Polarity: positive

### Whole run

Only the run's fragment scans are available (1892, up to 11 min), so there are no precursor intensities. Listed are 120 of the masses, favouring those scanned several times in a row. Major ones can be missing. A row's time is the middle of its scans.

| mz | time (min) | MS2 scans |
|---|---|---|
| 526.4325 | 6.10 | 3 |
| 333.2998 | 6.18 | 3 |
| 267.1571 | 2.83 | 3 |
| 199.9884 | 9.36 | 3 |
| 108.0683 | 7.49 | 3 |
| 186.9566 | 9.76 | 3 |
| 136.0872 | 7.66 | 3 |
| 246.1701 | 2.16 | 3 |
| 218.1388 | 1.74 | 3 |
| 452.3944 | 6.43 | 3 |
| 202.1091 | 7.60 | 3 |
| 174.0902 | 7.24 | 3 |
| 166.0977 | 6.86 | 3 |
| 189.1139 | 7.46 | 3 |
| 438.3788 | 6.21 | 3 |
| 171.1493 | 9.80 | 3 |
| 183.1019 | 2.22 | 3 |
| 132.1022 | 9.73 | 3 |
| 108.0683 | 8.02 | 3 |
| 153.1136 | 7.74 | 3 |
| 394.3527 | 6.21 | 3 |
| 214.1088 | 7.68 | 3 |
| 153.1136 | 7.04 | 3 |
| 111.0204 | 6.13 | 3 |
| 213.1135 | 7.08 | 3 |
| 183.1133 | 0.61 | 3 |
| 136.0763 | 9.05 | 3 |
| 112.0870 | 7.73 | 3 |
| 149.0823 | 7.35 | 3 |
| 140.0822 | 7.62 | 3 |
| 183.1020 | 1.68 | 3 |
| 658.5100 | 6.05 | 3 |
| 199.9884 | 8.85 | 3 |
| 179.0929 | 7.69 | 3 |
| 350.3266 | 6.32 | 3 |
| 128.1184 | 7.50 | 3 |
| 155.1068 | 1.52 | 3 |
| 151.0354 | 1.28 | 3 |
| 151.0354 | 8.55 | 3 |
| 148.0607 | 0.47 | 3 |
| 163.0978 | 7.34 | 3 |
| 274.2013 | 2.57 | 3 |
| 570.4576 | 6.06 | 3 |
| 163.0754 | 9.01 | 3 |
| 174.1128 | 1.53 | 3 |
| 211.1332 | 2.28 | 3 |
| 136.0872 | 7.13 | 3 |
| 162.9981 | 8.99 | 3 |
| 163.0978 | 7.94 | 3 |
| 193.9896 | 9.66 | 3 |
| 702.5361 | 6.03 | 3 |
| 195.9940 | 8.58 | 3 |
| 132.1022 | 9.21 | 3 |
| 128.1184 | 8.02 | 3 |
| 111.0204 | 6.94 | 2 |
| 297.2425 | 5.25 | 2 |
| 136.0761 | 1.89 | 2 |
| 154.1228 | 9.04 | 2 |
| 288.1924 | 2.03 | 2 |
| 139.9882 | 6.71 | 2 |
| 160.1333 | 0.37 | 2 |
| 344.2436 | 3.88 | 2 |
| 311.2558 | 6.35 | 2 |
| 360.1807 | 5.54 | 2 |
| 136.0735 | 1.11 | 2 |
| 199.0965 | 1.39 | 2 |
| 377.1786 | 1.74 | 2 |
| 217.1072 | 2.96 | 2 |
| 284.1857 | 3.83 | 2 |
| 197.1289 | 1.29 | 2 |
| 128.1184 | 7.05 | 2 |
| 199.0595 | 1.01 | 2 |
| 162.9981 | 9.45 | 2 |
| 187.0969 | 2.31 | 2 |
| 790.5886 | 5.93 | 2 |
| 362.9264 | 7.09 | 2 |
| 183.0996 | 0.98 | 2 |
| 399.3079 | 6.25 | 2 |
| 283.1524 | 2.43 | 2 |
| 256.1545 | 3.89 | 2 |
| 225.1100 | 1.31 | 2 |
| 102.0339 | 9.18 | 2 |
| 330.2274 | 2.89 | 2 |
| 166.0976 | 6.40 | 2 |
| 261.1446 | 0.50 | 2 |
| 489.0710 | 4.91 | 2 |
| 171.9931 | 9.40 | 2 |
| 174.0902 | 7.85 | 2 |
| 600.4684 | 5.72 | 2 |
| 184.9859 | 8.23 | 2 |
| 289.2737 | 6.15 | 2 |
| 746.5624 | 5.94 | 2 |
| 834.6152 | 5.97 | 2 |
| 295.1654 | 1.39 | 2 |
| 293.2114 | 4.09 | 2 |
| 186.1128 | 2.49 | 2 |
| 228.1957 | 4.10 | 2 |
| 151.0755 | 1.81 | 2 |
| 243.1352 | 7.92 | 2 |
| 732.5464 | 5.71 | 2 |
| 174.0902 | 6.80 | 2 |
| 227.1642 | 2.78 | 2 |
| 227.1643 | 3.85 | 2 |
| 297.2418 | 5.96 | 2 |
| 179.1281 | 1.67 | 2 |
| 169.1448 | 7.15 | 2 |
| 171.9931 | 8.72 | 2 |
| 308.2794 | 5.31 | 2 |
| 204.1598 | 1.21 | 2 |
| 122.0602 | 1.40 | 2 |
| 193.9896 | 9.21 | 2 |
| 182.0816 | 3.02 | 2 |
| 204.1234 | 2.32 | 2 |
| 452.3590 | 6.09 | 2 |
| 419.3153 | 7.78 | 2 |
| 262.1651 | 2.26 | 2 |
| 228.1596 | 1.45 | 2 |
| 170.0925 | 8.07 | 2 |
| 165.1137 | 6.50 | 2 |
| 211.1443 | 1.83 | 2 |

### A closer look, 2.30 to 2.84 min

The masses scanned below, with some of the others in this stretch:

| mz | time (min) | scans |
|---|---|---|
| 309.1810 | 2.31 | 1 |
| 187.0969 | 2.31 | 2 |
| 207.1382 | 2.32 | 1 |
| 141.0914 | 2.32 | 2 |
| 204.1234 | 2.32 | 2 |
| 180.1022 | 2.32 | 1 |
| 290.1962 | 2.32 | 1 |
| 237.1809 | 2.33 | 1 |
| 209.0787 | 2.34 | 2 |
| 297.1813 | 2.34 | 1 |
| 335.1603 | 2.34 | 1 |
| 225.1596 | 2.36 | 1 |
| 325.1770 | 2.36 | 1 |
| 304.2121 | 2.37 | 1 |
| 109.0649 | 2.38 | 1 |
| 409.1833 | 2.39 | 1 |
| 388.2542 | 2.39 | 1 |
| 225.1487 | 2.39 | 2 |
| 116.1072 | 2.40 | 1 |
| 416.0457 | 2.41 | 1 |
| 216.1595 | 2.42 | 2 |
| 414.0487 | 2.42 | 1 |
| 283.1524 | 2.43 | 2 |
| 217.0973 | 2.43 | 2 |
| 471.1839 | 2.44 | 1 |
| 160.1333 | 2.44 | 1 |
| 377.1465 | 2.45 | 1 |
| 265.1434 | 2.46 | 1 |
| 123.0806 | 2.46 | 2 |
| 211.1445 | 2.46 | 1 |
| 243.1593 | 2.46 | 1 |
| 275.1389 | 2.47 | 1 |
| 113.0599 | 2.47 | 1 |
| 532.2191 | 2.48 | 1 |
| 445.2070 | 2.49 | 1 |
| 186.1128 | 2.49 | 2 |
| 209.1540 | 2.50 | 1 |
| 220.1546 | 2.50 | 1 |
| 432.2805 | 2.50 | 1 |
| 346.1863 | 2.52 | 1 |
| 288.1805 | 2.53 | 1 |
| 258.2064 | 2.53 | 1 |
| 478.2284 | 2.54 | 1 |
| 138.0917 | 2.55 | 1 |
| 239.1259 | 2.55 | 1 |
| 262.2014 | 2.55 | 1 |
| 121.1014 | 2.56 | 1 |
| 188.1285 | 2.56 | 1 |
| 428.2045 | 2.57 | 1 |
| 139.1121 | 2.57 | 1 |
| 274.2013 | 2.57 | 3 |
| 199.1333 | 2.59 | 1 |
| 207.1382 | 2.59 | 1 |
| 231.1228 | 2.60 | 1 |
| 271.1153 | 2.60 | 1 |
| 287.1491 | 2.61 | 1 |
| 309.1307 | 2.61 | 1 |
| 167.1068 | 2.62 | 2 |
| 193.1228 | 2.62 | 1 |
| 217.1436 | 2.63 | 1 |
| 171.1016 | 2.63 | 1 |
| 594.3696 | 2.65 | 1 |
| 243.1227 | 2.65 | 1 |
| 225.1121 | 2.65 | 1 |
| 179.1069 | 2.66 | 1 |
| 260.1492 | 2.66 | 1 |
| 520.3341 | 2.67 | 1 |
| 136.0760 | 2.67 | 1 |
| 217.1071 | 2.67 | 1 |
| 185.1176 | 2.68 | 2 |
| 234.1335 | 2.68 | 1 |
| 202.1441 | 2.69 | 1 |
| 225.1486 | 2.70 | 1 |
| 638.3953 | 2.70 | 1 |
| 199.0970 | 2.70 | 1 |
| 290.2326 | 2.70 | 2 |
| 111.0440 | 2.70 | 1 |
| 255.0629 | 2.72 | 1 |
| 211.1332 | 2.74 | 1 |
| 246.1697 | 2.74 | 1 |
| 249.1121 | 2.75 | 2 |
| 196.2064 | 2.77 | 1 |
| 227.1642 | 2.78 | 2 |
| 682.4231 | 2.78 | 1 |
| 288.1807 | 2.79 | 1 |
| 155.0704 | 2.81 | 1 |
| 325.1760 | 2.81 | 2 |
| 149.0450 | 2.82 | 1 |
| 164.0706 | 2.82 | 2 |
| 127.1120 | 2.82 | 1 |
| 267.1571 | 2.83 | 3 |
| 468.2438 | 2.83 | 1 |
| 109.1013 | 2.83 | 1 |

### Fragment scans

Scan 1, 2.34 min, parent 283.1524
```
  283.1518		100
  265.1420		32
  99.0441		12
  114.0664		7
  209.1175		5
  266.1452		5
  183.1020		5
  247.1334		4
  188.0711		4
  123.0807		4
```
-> Losses from the precursor: H2O to 265.1420. By mass alone: 123.0807 C8H11O+, 114.0664 C4H8N3O+, 99.0441 C5H7O2+.

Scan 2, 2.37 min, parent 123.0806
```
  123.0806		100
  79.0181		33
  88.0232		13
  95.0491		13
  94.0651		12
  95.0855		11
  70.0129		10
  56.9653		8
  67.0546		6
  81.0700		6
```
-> Likely formula C8H10O ([M+H]+, ion C8H11O+).
Peaks:
  67.0546 C5H7+ loss of C3H4O
  79.0181 C5H3O+ loss of C3H8
  81.0700 C6H9+ loss of C2H2O
  95.0491 C6H7O+ loss of C2H4
  95.0855 C7H11+ loss of CO
  123.0806 C8H11O+ (precursor)

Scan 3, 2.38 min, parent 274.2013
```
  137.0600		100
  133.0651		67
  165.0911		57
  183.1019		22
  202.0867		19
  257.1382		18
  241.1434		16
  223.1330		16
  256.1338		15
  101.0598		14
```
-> Likely formula C14H24O4 ([M+NH4]+, ion C14H28NO4+).
Peaks:
  101.0598 C5H9O2+
  133.0651 C9H9O+
  137.0600 C8H9O2+

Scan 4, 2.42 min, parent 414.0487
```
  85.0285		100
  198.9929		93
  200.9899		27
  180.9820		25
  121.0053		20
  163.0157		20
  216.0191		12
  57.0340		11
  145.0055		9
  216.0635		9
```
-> Composition C12H23Cl3NO8+; not identified further. Likely class: Organooxygen compounds.
Peaks:
  57.0340 C3H5O+
  85.0285 C4H5O2+
  121.0053 C4H6ClO2+
  145.0055 C6H6ClO2+
  163.0157 C6H8ClO3+
  180.9820 C6H7Cl2O2+
  198.9929 C6H9Cl2O3+
  216.0191 C6H12Cl2NO3+
  216.0635 C6H15ClNO5+

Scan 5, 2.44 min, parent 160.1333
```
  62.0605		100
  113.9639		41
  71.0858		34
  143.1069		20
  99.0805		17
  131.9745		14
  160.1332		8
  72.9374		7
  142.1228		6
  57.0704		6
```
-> Composition C8H18NO2+; not identified further. Likely class: Organonitrogen compounds.
Peaks:
  57.0704 C4H9+
  62.0605 C2H8NO+ loss of C6H10O
  71.0858 C5H11+ loss of C3H7NO2
  99.0805 C6H11O+ loss of C2H7NO
  142.1228 C8H16NO+ loss of H2O
  143.1069 C8H15O2+ loss of NH3
  160.1332 C8H18NO2+ (precursor)

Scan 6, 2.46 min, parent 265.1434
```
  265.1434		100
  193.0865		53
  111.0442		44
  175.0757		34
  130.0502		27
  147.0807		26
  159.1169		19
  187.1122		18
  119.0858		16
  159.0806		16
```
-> Composition C15H21O4+; not identified further.
Peaks:
  111.0442 C6H7O2+
  119.0858 C9H11+
  147.0807 C10H11O+
  159.0806 C11H11O+
  159.1169 C12H15+
  175.0757 C11H11O2+ loss of C4H10O2
  187.1122 C13H15O+ loss of C2H6O3
  193.0865 C11H13O3+ loss of C4H8O
  265.1434 C15H21O4+ (precursor)

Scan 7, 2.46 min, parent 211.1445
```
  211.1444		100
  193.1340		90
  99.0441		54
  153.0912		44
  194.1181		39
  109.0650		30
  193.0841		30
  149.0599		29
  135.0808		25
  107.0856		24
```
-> Composition C11H19N2O2+; not identified further.
Structure candidates for C11H18N2O2 [M+H]+, most likely first:
  Cyclo(proline-leucine), CC(C)CC1NC(=O)C2CCCN2C1=O (0.17)
  something else (0.83)
Peaks:
  99.0441 C5H7O2+
  107.0856 C8H11+
  109.0650 C7H9O+
  135.0808 C9H11O+ loss of C2H8N2O
  153.0912 C9H13O2+ loss of C2H6N2
  193.1340 C11H17N2O+ loss of H2O
  194.1181 C11H16NO2+ loss of NH3
  211.1444 C11H19N2O2+ (precursor)

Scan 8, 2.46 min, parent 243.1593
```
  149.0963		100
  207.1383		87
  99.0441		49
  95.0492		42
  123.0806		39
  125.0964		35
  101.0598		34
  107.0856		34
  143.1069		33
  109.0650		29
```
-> Best formula C13H22O4 as [M+H]+; not identified further.
Peaks:
  95.0492 C6H7O+
  99.0441 C5H7O2+
  101.0598 C5H9O2+
  107.0856 C8H11+
  109.0650 C7H9O+
  123.0806 C8H11O+
  125.0964 C8H13O+
  143.1069 C8H15O2+
  149.0963 C10H13O+
  207.1383 C13H19O2+ loss of 2 H2O

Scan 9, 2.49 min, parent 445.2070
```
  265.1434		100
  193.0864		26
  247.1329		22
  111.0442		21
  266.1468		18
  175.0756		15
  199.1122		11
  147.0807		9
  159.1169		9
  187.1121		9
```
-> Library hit: CC(C=CC1(O)C2(C)COC1(C)CC(OC1OC(CO)C(O)C(O)C1O)C2)=CC(=O)O; C21H32O10; [M+H]+. No standard was run, so an isomer is possible. Belongs to Lipids and lipid-like molecules > Prenol lipids.
Peaks:
  111.0442 C6H7O2+
  147.0807 C10H11O+
  159.1169 C12H15+
  175.0756 C11H11O2+
  187.1121 C13H15O+
  193.0864 C11H13O3+
  199.1122 C14H15O+
  247.1329 C15H19O3+
  265.1434 C15H21O4+

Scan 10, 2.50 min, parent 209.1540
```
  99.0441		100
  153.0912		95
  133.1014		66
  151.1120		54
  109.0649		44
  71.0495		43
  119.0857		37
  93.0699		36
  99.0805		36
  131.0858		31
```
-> Composition C13H21O2+; not identified further.
Peaks:
  71.0495 C4H7O+
  93.0699 C7H9+
  99.0441 C5H7O2+
  99.0805 C6H11O+
  109.0649 C7H9O+
  119.0857 C9H11+ loss of C4H10O2
  131.0858 C10H11+
  133.1014 C10H13+ loss of C3H8O2
  151.1120 C10H15O+ loss of C3H6O
  153.0912 C9H13O2+ loss of C4H8

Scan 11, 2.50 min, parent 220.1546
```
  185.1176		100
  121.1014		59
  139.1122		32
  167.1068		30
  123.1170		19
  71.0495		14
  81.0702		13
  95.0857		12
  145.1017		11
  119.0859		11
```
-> Likely formula C10H18O4 ([M+NH4]+, ion C10H22NO4+).
Peaks:
  71.0495 C4H7O+
  81.0702 C6H9+
  95.0857 C7H11+
  119.0859 C9H11+
  121.1014 C9H13+
  123.1170 C9H15+
  139.1122 C9H15O+
  167.1068 C10H15O2+ loss of 2 H2O + NH3
  185.1176 C10H17O3+ loss of H2O + NH3

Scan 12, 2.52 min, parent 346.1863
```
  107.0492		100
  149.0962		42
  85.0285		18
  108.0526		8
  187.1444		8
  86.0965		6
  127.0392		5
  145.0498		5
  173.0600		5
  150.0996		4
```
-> Composition C16H28NO7+; not identified further. Likely class: Fatty Acyls.
Peaks:
  85.0285 C4H5O2+
  107.0492 C7H7O+
  127.0392 C6H7O3+
  145.0498 C6H9O4+
  149.0962 C10H13O+
  173.0600 C11H9O2+

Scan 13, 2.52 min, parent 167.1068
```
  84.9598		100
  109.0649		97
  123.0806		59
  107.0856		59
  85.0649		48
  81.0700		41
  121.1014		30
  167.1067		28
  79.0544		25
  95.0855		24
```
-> Losses from the precursor: CH2O2 to 121.1014, C2H4O2 to 107.0856. By mass alone: 123.0806 C8H11O+, 121.1014 C9H13+, 109.0649 C7H9O+, 107.0856 C8H11+, 95.0855 C7H11+, 85.0649 C5H9O+, 81.0700 C6H9+, 79.0544 C6H7+.

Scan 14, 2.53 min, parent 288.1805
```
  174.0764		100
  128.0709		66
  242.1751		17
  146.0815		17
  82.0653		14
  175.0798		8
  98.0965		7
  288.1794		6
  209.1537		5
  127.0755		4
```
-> Likely formula C14H25NO5 ([M+H]+, ion C14H26NO5+).
Peaks:
  82.0653 C5H8N+
  98.0965 C6H12N+
  127.0755 C7H11O2+
  128.0709 C6H10NO2+
  146.0815 C6H12NO3+
  174.0764 C7H12NO4+
  209.1537 C13H21O2+ loss of CH5NO3
  242.1751 C13H24NO3+ loss of CH2O2
  288.1794 C14H26NO5+ (precursor)

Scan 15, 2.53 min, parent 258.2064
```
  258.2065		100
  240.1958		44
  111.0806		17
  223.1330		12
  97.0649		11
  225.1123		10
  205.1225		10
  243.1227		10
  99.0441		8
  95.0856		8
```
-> Likely formula C14H27NO3 ([M+H]+, ion C14H28NO3+).
Structure candidates for C14H27NO3 [M+H]+, most likely first:
  CC1NC(CCCCCCCC(=O)O)CCC1O (0.12)
  something else (0.88)
Peaks:
  95.0856 C7H11+
  97.0649 C6H9O+
  99.0441 C5H7O2+
  111.0806 C7H11O+
  240.1958 C14H26NO2+ loss of H2O
  258.2065 C14H28NO3+ (precursor)

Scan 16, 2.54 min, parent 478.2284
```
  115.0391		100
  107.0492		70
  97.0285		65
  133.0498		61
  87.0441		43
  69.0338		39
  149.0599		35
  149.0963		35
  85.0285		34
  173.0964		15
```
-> C21H32O11, [M+NH4]+, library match (level 2). SMILES CC(CCc1ccc(O)cc1)OC1OC(COC2OCC(O)(CO)C2O)C(O)C(O)C1O A positional isomer or stereoisomer could give the same spectrum.
Peaks:
  69.0338 C4H5O+
  85.0285 C4H5O2+
  87.0441 C4H7O2+
  97.0285 C5H5O2+
  107.0492 C7H7O+
  115.0391 C5H7O3+
  133.0498 C5H9O4+
  149.0599 C9H9O2+
  149.0963 C10H13O+
  173.0964 C12H13O+

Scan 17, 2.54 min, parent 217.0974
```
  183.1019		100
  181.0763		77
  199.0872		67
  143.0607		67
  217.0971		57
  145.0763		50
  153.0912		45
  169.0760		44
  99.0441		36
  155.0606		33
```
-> Likely formula C12H12N2O2 ([M+H]+, ion C12H13N2O2+).
Structure candidates, most likely first:
  2-(2',3',4'-trihydroxybutyl)quinoxaline, OCC(O)C(O)Cc1cnc2ccccc2n1 as [M+H-H2O]+ (0.05)
  4-quinoxalin-2-ylbut-3-ene-1,2-diol, OCC(O)C=Cc1cnc2ccccc2n1 as [M+H]+ (0.05)
  something else (0.90)
Peaks:
  99.0441 C5H7O2+
  143.0607 C9H7N2+ loss of C3H6O2
  145.0763 C9H9N2+ loss of C3H4O2
  155.0606 C10H7N2+ loss of C2H6O2
  169.0760 C11H9N2+ loss of CH4O2
  181.0763 C12H9N2+ loss of 2 H2O
  199.0872 C12H11N2O+ loss of H2O
  217.0971 C12H13N2O2+ (precursor)

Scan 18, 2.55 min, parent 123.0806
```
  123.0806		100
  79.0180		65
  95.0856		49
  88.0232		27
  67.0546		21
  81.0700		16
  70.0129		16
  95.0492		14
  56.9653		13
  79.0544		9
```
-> Likely formula C8H10O ([M+H]+, ion C8H11O+).
Peaks:
  67.0546 C5H7+ loss of C3H4O
  79.0180 C5H3O+ loss of C3H8
  79.0544 C6H7+ loss of C2H4O
  81.0700 C6H9+ loss of C2H2O
  95.0492 C6H7O+ loss of C2H4
  95.0856 C7H11+ loss of CO
  123.0806 C8H11O+ (precursor)

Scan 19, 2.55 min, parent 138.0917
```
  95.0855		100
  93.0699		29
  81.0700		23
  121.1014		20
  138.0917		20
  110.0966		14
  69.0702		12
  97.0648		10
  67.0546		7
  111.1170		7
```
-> Composition C8H12NO+; not identified further.
Peaks:
  67.0546 C5H7+ loss of C3H5NO
  69.0702 C5H9+ loss of C3H3NO
  81.0700 C6H9+ loss of C2H3NO
  93.0699 C7H9+ loss of CH3NO
  95.0855 C7H11+ loss of HNCO
  97.0648 C6H9O+ loss of C2H3N
  110.0966 C7H12N+ loss of CO
  138.0917 C8H12NO+ (precursor)

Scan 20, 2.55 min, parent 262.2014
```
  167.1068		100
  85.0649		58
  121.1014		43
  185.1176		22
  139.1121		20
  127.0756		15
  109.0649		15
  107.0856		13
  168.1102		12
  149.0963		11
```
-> Likely formula C13H24O4 ([M+NH4]+, ion C13H28NO4+).
Peaks:
  85.0649 C5H9O+
  107.0856 C8H11+
  109.0649 C7H9O+
  121.1014 C9H13+
  127.0756 C7H11O2+
  139.1121 C9H15O+
  149.0963 C10H13O+
  167.1068 C10H15O2+
  185.1176 C10H17O3+

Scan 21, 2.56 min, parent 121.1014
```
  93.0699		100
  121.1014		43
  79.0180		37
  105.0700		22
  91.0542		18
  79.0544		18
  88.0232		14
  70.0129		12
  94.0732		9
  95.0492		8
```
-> Composition C9H13+; not identified further.
Structure candidates for C9H14O [M+H-H2O]+, most likely first:
  cyclonona-2,6-dien-1-ol, OC1C=CCCC=CCC1 (0.06)
  2-methylocta-3,5,7-trien-2-ol, C=CC=CC=CC(C)(C)O (0.05)
  something else (0.89)
Peaks:
  79.0544 C6H7+ loss of C3H6
  91.0542 C7H7+ loss of C2H6
  93.0699 C7H9+ loss of C2H4
  105.0700 C8H9+ loss of CH4
  121.1014 C9H13+ (precursor)

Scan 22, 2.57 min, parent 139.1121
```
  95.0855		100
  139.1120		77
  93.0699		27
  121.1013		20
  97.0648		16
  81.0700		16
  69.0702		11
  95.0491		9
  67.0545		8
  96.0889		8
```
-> Composition C9H15O+; not identified further.
Peaks:
  67.0545 C5H7+ loss of C4H8O
  69.0702 C5H9+ loss of C4H6O
  81.0700 C6H9+ loss of C3H6O
  93.0699 C7H9+ loss of C2H6O
  95.0491 C6H7O+ loss of C3H8
  95.0855 C7H11+ loss of C2H4O
  97.0648 C6H9O+ loss of C3H6
  121.1013 C9H13+ loss of H2O
  139.1120 C9H15O+ (precursor)

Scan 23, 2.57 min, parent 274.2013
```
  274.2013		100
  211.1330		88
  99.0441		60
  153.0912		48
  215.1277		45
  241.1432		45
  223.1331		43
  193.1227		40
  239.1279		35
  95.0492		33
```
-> Ion formula probably C14H28NO4+.
Peaks:
  95.0492 C6H7O+
  99.0441 C5H7O2+
  193.1227 C12H17O2+
  211.1330 C12H19O3+
  215.1277 C11H19O4+ loss of C3H9N
  274.2013 C14H28NO4+ (precursor)

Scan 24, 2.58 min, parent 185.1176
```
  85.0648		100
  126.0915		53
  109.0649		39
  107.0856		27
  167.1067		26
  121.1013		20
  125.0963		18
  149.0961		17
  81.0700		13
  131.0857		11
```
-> Composition C10H17O3+; not identified further.
Peaks:
  81.0700 C6H9+
  85.0648 C5H9O+
  107.0856 C8H11+ loss of C2H6O3
  109.0649 C7H9O+ loss of C3H8O2
  121.1013 C9H13+ loss of CH2O2 + H2O
  125.0963 C8H13O+ loss of C2H4O2
  131.0857 C10H11+ loss of 3 H2O
  149.0961 C10H13O+ loss of 2 H2O
  167.1067 C10H15O2+ loss of H2O

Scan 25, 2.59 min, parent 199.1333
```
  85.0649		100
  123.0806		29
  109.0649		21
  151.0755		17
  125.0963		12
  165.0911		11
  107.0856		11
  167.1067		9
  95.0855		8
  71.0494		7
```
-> Likely formula C11H18O3 ([M+H]+, ion C11H19O3+).
Peaks:
  71.0494 C4H7O+
  85.0649 C5H9O+
  95.0855 C7H11+
  107.0856 C8H11+ loss of C3H8O3
  109.0649 C7H9O+ loss of C4H10O2
  123.0806 C8H11O+ loss of C3H8O2
  125.0963 C8H13O+ loss of C3H6O2
  151.0755 C9H11O2+
  165.0911 C10H13O2+
  167.1067 C10H15O2+ loss of CH4O

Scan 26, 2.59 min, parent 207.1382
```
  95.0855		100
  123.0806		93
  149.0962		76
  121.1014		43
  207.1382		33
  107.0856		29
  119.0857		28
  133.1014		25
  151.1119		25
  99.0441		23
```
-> Composition C13H19O2+; not identified further.
Peaks:
  95.0855 C7H11+
  99.0441 C5H7O2+
  107.0856 C8H11+
  119.0857 C9H11+ loss of C4H8O2
  121.1014 C9H13+ loss of C4H6O2
  123.0806 C8H11O+ loss of C5H8O
  133.1014 C10H13+ loss of C3H6O2
  149.0962 C10H13O+ loss of C3H6O
  151.1119 C10H15O+ loss of C3H4O
  207.1382 C13H19O2+ (precursor)

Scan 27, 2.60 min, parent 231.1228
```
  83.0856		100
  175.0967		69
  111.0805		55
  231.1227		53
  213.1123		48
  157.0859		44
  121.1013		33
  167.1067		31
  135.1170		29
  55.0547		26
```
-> Composition C11H19O5+; not identified further.
Peaks:
  55.0547 C4H7+
  83.0856 C6H11+
  111.0805 C7H11O+
  121.1013 C9H13+
  135.1170 C10H15+ loss of CH4O5
  157.0859 C8H13O3+ loss of C3H6O2
  167.1067 C10H15O2+ loss of CH2O2 + H2O
  175.0967 C8H15O4+ loss of C3H4O
  213.1123 C11H17O4+ loss of H2O
  231.1227 C11H19O5+ (precursor)

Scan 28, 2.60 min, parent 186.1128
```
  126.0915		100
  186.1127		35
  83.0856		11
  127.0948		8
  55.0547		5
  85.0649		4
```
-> Composition C9H16NO3+; not identified further.
Peaks:
  55.0547 C4H7+
  83.0856 C6H11+
  85.0649 C5H9O+
  126.0915 C7H12NO+ loss of C2H4O2
  186.1127 C9H16NO3+ (precursor)

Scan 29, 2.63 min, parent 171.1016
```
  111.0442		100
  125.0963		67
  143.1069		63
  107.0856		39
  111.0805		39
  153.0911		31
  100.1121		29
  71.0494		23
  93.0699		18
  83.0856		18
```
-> Composition C9H15O3+; not identified further.
Peaks:
  71.0494 C4H7O+
  83.0856 C6H11+ loss of C3H4O3
  93.0699 C7H9+ loss of C2H6O3
  107.0856 C8H11+ loss of CH2O2 + H2O
  111.0442 C6H7O2+ loss of C3H8O
  111.0805 C7H11O+ loss of C2H4O2
  125.0963 C8H13O+ loss of CH2O2
  143.1069 C8H15O2+ loss of CO
  153.0911 C9H13O2+ loss of H2O

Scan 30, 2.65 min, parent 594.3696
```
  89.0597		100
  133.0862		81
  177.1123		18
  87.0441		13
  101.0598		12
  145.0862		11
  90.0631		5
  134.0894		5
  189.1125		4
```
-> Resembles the [M+NH4]+ spectrum of dodecaethylene glycol (OCCOCCOCCOCCOCCOCCOCCOCCOCCOCCOCCOCCO, m/z 564.3590); the precursor differs by +CH2O. Likely C25H52O14, observed as [M+NH4]+. The scaffold is a hypothesis.
Peaks:
  87.0441 C4H7O2+
  89.0597 C4H9O2+
  133.0862 C6H13O3+
  177.1123 C8H17O4+

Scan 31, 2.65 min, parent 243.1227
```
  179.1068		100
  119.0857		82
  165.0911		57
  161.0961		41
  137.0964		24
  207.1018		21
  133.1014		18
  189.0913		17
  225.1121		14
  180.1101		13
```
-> Composition C12H19O5+; not identified further.
Peaks:
  119.0857 C9H11+
  133.1014 C10H13+
  137.0964 C9H13O+
  161.0961 C11H13O+
  165.0911 C10H13O2+ loss of C2H6O3
  179.1068 C11H15O2+ loss of CH2O2 + H2O
  189.0913 C12H13O2+ loss of 3 H2O
  207.1018 C12H15O3+ loss of 2 H2O
  225.1121 C12H17O4+ loss of H2O

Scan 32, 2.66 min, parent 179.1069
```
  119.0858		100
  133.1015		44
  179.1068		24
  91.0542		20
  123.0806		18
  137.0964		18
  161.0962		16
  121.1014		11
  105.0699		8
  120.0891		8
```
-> Composition C11H15O2+; not identified further.
Peaks:
  91.0542 C7H7+ loss of C4H8O2
  105.0699 C8H9+ loss of C3H6O2
  119.0858 C9H11+ loss of C2H4O2
  121.1014 C9H13+ loss of C2H2O2
  123.0806 C8H11O+ loss of C3H4O
  133.1015 C10H13+ loss of CH2O2
  137.0964 C9H13O+ loss of C2H2O
  161.0962 C11H13O+ loss of H2O
  179.1068 C11H15O2+ (precursor)

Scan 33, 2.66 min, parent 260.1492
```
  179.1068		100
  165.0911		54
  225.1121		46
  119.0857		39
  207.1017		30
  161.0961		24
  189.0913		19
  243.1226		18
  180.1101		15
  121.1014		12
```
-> Composition C12H22NO5+; not identified further.
Peaks:
  119.0857 C9H11+
  121.1014 C9H13+
  161.0961 C11H13O+
  165.0911 C10H13O2+
  179.1068 C11H15O2+
  189.0913 C12H13O2+
  207.1017 C12H15O3+ loss of 2 H2O + NH3
  225.1121 C12H17O4+ loss of H2O + NH3
  243.1226 C12H19O5+ loss of NH3

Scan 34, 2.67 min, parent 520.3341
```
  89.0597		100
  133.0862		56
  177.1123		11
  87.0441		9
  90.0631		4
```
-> Level 2: undecaethylene glycol | C22H46O12 | [M+NH4]+ | OCCOCCOCCOCCOCCOCCOCCOCCOCCOCCOCCO.
Peaks:
  87.0441 C4H7O2+
  89.0597 C4H9O2+
  133.0862 C6H13O3+
  177.1123 C8H17O4+

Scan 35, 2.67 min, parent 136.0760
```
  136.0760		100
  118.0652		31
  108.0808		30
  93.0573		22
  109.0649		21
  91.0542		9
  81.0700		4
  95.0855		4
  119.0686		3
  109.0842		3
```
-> Composition C8H10NO+; not identified further.
Peaks:
  81.0700 C6H9+ loss of C2HNO
  91.0542 C7H7+ loss of CH3NO
  93.0573 C6H7N+•
  108.0808 C7H10N+ loss of CO
  109.0649 C7H9O+ loss of HCN
  118.0652 C8H8N+ loss of H2O
  136.0760 C8H10NO+ (precursor)

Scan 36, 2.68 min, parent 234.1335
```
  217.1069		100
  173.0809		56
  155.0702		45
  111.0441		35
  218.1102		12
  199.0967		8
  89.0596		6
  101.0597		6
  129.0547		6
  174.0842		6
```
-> Composition C10H20NO5+; not identified further.
Peaks:
  89.0596 C4H9O2+
  101.0597 C5H9O2+
  111.0441 C6H7O2+
  129.0547 C6H9O3+
  155.0702 C8H11O3+
  173.0809 C8H13O4+ loss of C2H7NO
  199.0967 C10H15O4+ loss of H2O + NH3
  217.1069 C10H17O5+ loss of NH3

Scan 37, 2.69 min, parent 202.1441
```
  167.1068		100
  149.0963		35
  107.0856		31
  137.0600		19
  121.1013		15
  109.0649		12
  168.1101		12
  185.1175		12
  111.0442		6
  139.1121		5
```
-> Likely formula C10H16O3 ([M+NH4]+, ion C10H20NO3+). Likely class: Lactones.
Structure candidates for C10H16O3 [M+NH4]+, most likely first:
  CC(=O)CCCCC1CCC(=O)O1 (in silico) (0.17)
  CC(=O)CCC1CC(=O)OC1(C)C (0.03)
  6,6-dimethyl-5-(2-oxopropyl)oxan-2-one, CC(=O)CC1CCC(=O)OC1(C)C (0.03)
  something else (0.77)
Peaks:
  107.0856 C8H11+
  109.0649 C7H9O+
  111.0442 C6H7O2+
  121.1013 C9H13+
  139.1121 C9H15O+ loss of CH5NO2
  149.0963 C10H13O+ loss of 2 H2O + NH3
  167.1068 C10H15O2+ loss of H2O + NH3
  185.1175 C10H17O3+ loss of NH3

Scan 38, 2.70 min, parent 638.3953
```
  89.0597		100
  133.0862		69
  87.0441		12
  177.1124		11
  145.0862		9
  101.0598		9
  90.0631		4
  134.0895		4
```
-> Likely formula C27H56O15 ([M+NH4]+, ion C27H60NO15+). Likely class: Glycerolipids.
Structure candidates for C27H56O15 [M+NH4]+, most likely first:
  OCCOCCOCCOCCOCCOCCOCCOCCOCCOCCOCCOCOCCOCCO (0.11)
  OCCOCCOCCOCCOCCOCCOCC(O)COCCOCCOCCOCCOCCOCCO (in silico) (0.10)
  something else (0.79)
Peaks:
  87.0441 C4H7O2+
  89.0597 C4H9O2+
  101.0598 C5H9O2+
  133.0862 C6H13O3+
  145.0862 C7H13O3+
  177.1124 C8H17O4+

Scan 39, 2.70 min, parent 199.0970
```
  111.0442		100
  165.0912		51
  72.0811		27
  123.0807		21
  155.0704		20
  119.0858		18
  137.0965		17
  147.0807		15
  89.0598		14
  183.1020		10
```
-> Ion formula probably C10H15O4+.
Peaks:
  89.0598 C4H9O2+
  111.0442 C6H7O2+ loss of C4H8O2
  119.0858 C9H11+ loss of CH4O4
  123.0807 C8H11O+ loss of C2H4O3
  137.0965 C9H13O+ loss of CH2O3
  155.0704 C8H11O3+ loss of C2H4O

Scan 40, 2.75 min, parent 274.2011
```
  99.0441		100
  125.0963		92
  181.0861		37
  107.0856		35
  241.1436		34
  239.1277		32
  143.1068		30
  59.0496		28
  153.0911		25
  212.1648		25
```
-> Ion formula probably C14H28NO4+.
Peaks:
  59.0496 C3H7O+
  99.0441 C5H7O2+
  107.0856 C8H11+
  125.0963 C8H13O+
  143.1068 C8H15O2+
  212.1648 C12H22NO2+ loss of C2H6O2

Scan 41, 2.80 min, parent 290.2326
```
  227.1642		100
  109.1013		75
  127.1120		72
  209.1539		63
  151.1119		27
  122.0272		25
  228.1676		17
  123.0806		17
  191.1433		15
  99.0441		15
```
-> Likely formula C15H28O4 ([M+NH4]+, ion C15H32NO4+).
Peaks:
  99.0441 C5H7O2+
  109.1013 C8H13+
  123.0806 C8H11O+
  127.1120 C8H15O+
  151.1119 C10H15O+
  191.1433 C13H19O+
  209.1539 C13H21O2+
  227.1642 C13H23O3+

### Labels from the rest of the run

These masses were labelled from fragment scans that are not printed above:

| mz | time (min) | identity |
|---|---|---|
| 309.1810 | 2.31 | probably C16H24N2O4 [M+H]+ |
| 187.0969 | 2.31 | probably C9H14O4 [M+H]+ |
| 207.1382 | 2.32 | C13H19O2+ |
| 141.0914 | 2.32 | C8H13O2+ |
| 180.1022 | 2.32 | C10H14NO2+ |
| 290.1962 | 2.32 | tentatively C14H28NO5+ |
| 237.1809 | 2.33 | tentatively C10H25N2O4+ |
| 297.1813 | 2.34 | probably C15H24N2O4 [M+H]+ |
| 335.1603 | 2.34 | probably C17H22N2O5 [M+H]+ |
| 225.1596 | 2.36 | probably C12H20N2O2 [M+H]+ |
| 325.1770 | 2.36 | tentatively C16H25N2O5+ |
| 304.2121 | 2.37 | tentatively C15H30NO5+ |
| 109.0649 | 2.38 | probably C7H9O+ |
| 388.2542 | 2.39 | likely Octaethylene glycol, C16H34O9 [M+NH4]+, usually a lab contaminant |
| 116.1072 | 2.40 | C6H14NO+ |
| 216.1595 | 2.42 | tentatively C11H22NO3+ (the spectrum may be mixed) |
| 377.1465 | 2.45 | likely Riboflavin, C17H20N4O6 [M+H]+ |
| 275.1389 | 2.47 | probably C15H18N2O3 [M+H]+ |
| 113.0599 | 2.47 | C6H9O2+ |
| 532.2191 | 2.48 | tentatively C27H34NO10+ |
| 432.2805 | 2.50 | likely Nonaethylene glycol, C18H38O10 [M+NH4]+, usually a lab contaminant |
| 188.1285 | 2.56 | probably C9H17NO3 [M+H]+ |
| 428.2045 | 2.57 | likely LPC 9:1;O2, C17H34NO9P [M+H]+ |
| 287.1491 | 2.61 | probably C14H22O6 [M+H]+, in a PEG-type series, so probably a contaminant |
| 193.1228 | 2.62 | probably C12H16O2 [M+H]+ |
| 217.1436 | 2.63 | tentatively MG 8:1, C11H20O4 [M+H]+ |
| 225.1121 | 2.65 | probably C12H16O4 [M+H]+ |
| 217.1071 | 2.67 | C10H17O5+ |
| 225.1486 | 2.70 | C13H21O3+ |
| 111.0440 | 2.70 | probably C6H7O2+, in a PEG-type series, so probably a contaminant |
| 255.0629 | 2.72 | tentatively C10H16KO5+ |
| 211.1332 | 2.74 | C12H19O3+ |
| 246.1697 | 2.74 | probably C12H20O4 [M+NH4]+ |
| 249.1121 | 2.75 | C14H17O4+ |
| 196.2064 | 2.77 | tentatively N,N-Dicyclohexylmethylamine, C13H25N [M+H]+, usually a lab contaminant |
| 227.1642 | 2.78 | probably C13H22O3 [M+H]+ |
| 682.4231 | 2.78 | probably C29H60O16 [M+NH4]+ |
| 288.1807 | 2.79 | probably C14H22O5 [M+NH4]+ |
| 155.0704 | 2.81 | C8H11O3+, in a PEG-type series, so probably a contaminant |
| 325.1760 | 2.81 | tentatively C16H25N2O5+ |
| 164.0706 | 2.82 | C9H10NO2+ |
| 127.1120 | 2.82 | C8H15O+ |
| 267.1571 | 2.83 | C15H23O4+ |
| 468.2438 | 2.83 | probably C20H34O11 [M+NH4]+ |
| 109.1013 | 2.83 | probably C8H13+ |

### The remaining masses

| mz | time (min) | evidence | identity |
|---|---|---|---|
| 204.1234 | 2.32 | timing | probably [M+NH4]+ of the molecule that gives 187.0969 (C9H14O4) |
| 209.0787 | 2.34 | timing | probably [M+Na]+ of the molecule that gives 187.0969 (C9H14O4) |
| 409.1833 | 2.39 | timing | probably [M+K]+ of the molecule that gives 388.2542 (likely Octaethylene glycol), usually a lab contaminant |
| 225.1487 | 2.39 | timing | probably [M+H-H2O]+ of the molecule that gives 243.1593 (C13H22O4) |
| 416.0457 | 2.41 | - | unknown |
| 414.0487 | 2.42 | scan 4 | C12H23Cl3NO8+ |
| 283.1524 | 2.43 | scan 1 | unknown |
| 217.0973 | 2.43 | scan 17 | probably C12H12N2O2 [M+H]+ |
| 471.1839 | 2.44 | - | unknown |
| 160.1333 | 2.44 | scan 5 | C8H18NO2+ |
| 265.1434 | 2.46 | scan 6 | C15H21O4+ |
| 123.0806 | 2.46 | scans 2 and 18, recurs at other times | probably C8H10O [M+H]+ (perhaps background, or a peak's tail) |
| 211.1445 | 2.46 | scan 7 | C11H19N2O2+ |
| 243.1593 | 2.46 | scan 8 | probably C13H22O4 [M+H]+ |
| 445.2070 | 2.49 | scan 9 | putatively CC(C=CC1(O)C2(C)COC1(C)CC(OC1OC(CO)C(O)C(O)C1O)C2)=CC(=O)O or an isomer, C21H32O10 [M+H]+ |
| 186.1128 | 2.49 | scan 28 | C9H16NO3+ |
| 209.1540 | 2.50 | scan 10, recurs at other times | C13H21O2+ (perhaps background, or a peak's tail) |
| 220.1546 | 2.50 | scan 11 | probably C10H18O4 [M+NH4]+ |
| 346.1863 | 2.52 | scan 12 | C16H28NO7+ |
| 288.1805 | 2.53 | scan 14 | probably C14H25NO5 [M+H]+ |
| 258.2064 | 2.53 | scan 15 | probably C14H27NO3 [M+H]+ |
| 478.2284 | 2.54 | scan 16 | putatively CC(CCc1ccc(O)cc1)OC1OC(COC2OCC(O)(CO)C2O)C(O)C(O)C1O or an isomer, C21H32O11 [M+NH4]+ |
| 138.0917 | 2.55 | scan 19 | C8H12NO+ |
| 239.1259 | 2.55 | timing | probably [M+Na]+ of the molecule that gives 217.1436 (tentatively MG 8:1) |
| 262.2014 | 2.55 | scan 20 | probably C13H24O4 [M+NH4]+ |
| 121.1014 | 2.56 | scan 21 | C9H13+ |
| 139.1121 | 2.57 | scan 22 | C9H15O+ |
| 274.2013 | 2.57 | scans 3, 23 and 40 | probably C14H24O4 [M+NH4]+ |
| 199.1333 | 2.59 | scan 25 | probably C11H18O3 [M+H]+ |
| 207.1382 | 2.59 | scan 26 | C13H19O2+ |
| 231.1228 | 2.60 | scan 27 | C11H19O5+ |
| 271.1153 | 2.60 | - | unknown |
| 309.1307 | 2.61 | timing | probably [M+Na]+ of the molecule that gives 287.1491 (C14H22O6), in a PEG-type series, so probably a contaminant |
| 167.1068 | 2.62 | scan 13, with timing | probably [M+H-H2O]+ of the molecule that gives 202.1441 (C10H16O3) |
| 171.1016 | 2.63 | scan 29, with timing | probably [M+H-NH3]+ of the molecule that gives 188.1285 (C9H17NO3) |
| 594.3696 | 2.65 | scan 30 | probably C25H52O14 [M+NH4]+ |
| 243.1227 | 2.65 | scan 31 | C12H19O5+, in a PEG-type series, so probably a contaminant |
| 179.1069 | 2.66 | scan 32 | C11H15O2+ |
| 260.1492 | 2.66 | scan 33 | C12H22NO5+ |
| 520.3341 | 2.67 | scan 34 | putatively undecaethylene glycol, C22H46O12 [M+NH4]+, usually a lab contaminant |
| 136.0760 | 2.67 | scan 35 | C8H10NO+ |
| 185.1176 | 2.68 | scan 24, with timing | probably [M+H]+ of the molecule that gives 202.1441 (C10H16O3) |
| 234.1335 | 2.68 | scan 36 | C10H20NO5+ |
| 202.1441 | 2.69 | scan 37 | probably C10H16O3 [M+NH4]+ |
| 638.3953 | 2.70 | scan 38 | probably C27H56O15 [M+NH4]+ |
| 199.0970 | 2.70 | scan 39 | tentatively C10H15O4+, in a PEG-type series, so probably a contaminant |
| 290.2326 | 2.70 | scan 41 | probably C15H28O4 [M+NH4]+ |
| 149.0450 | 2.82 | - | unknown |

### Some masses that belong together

- At 2.31 min, 3 masses probably come from one molecule, C9H14O4: 187.0969 [M+H]+, 209.0787 [M+Na]+ and 204.1234 [M+NH4]+.
- At 2.39 min, 2 masses probably come from one molecule, likely Octaethylene glycol (C16H34O9), usually a lab contaminant: 388.2542 [M+NH4]+ and 409.1833 [M+K]+.
- At 2.46 min, 2 masses probably come from one molecule, C13H22O4: 243.1593 [M+H]+ and 225.1487 [M+H-H2O]+.
- At 2.56 min, 2 masses probably come from one molecule, C9H17NO3: 188.1285 [M+H]+ and 171.1016 [M+H-NH3]+.
- At 2.61 min, 2 masses probably come from one molecule, C14H22O6, in a PEG-type series, so probably a contaminant: 287.1491 [M+H]+ and 309.1307 [M+Na]+.
- At 2.63 min, 2 masses probably come from one molecule, tentatively MG 8:1 (C11H20O4): 217.1436 [M+H]+ and 239.1259 [M+Na]+.
- At 2.69 min, 3 masses probably come from one molecule, C10H16O3: 202.1441 [M+NH4]+, 185.1176 [M+H]+ and 167.1068 [M+H-H2O]+.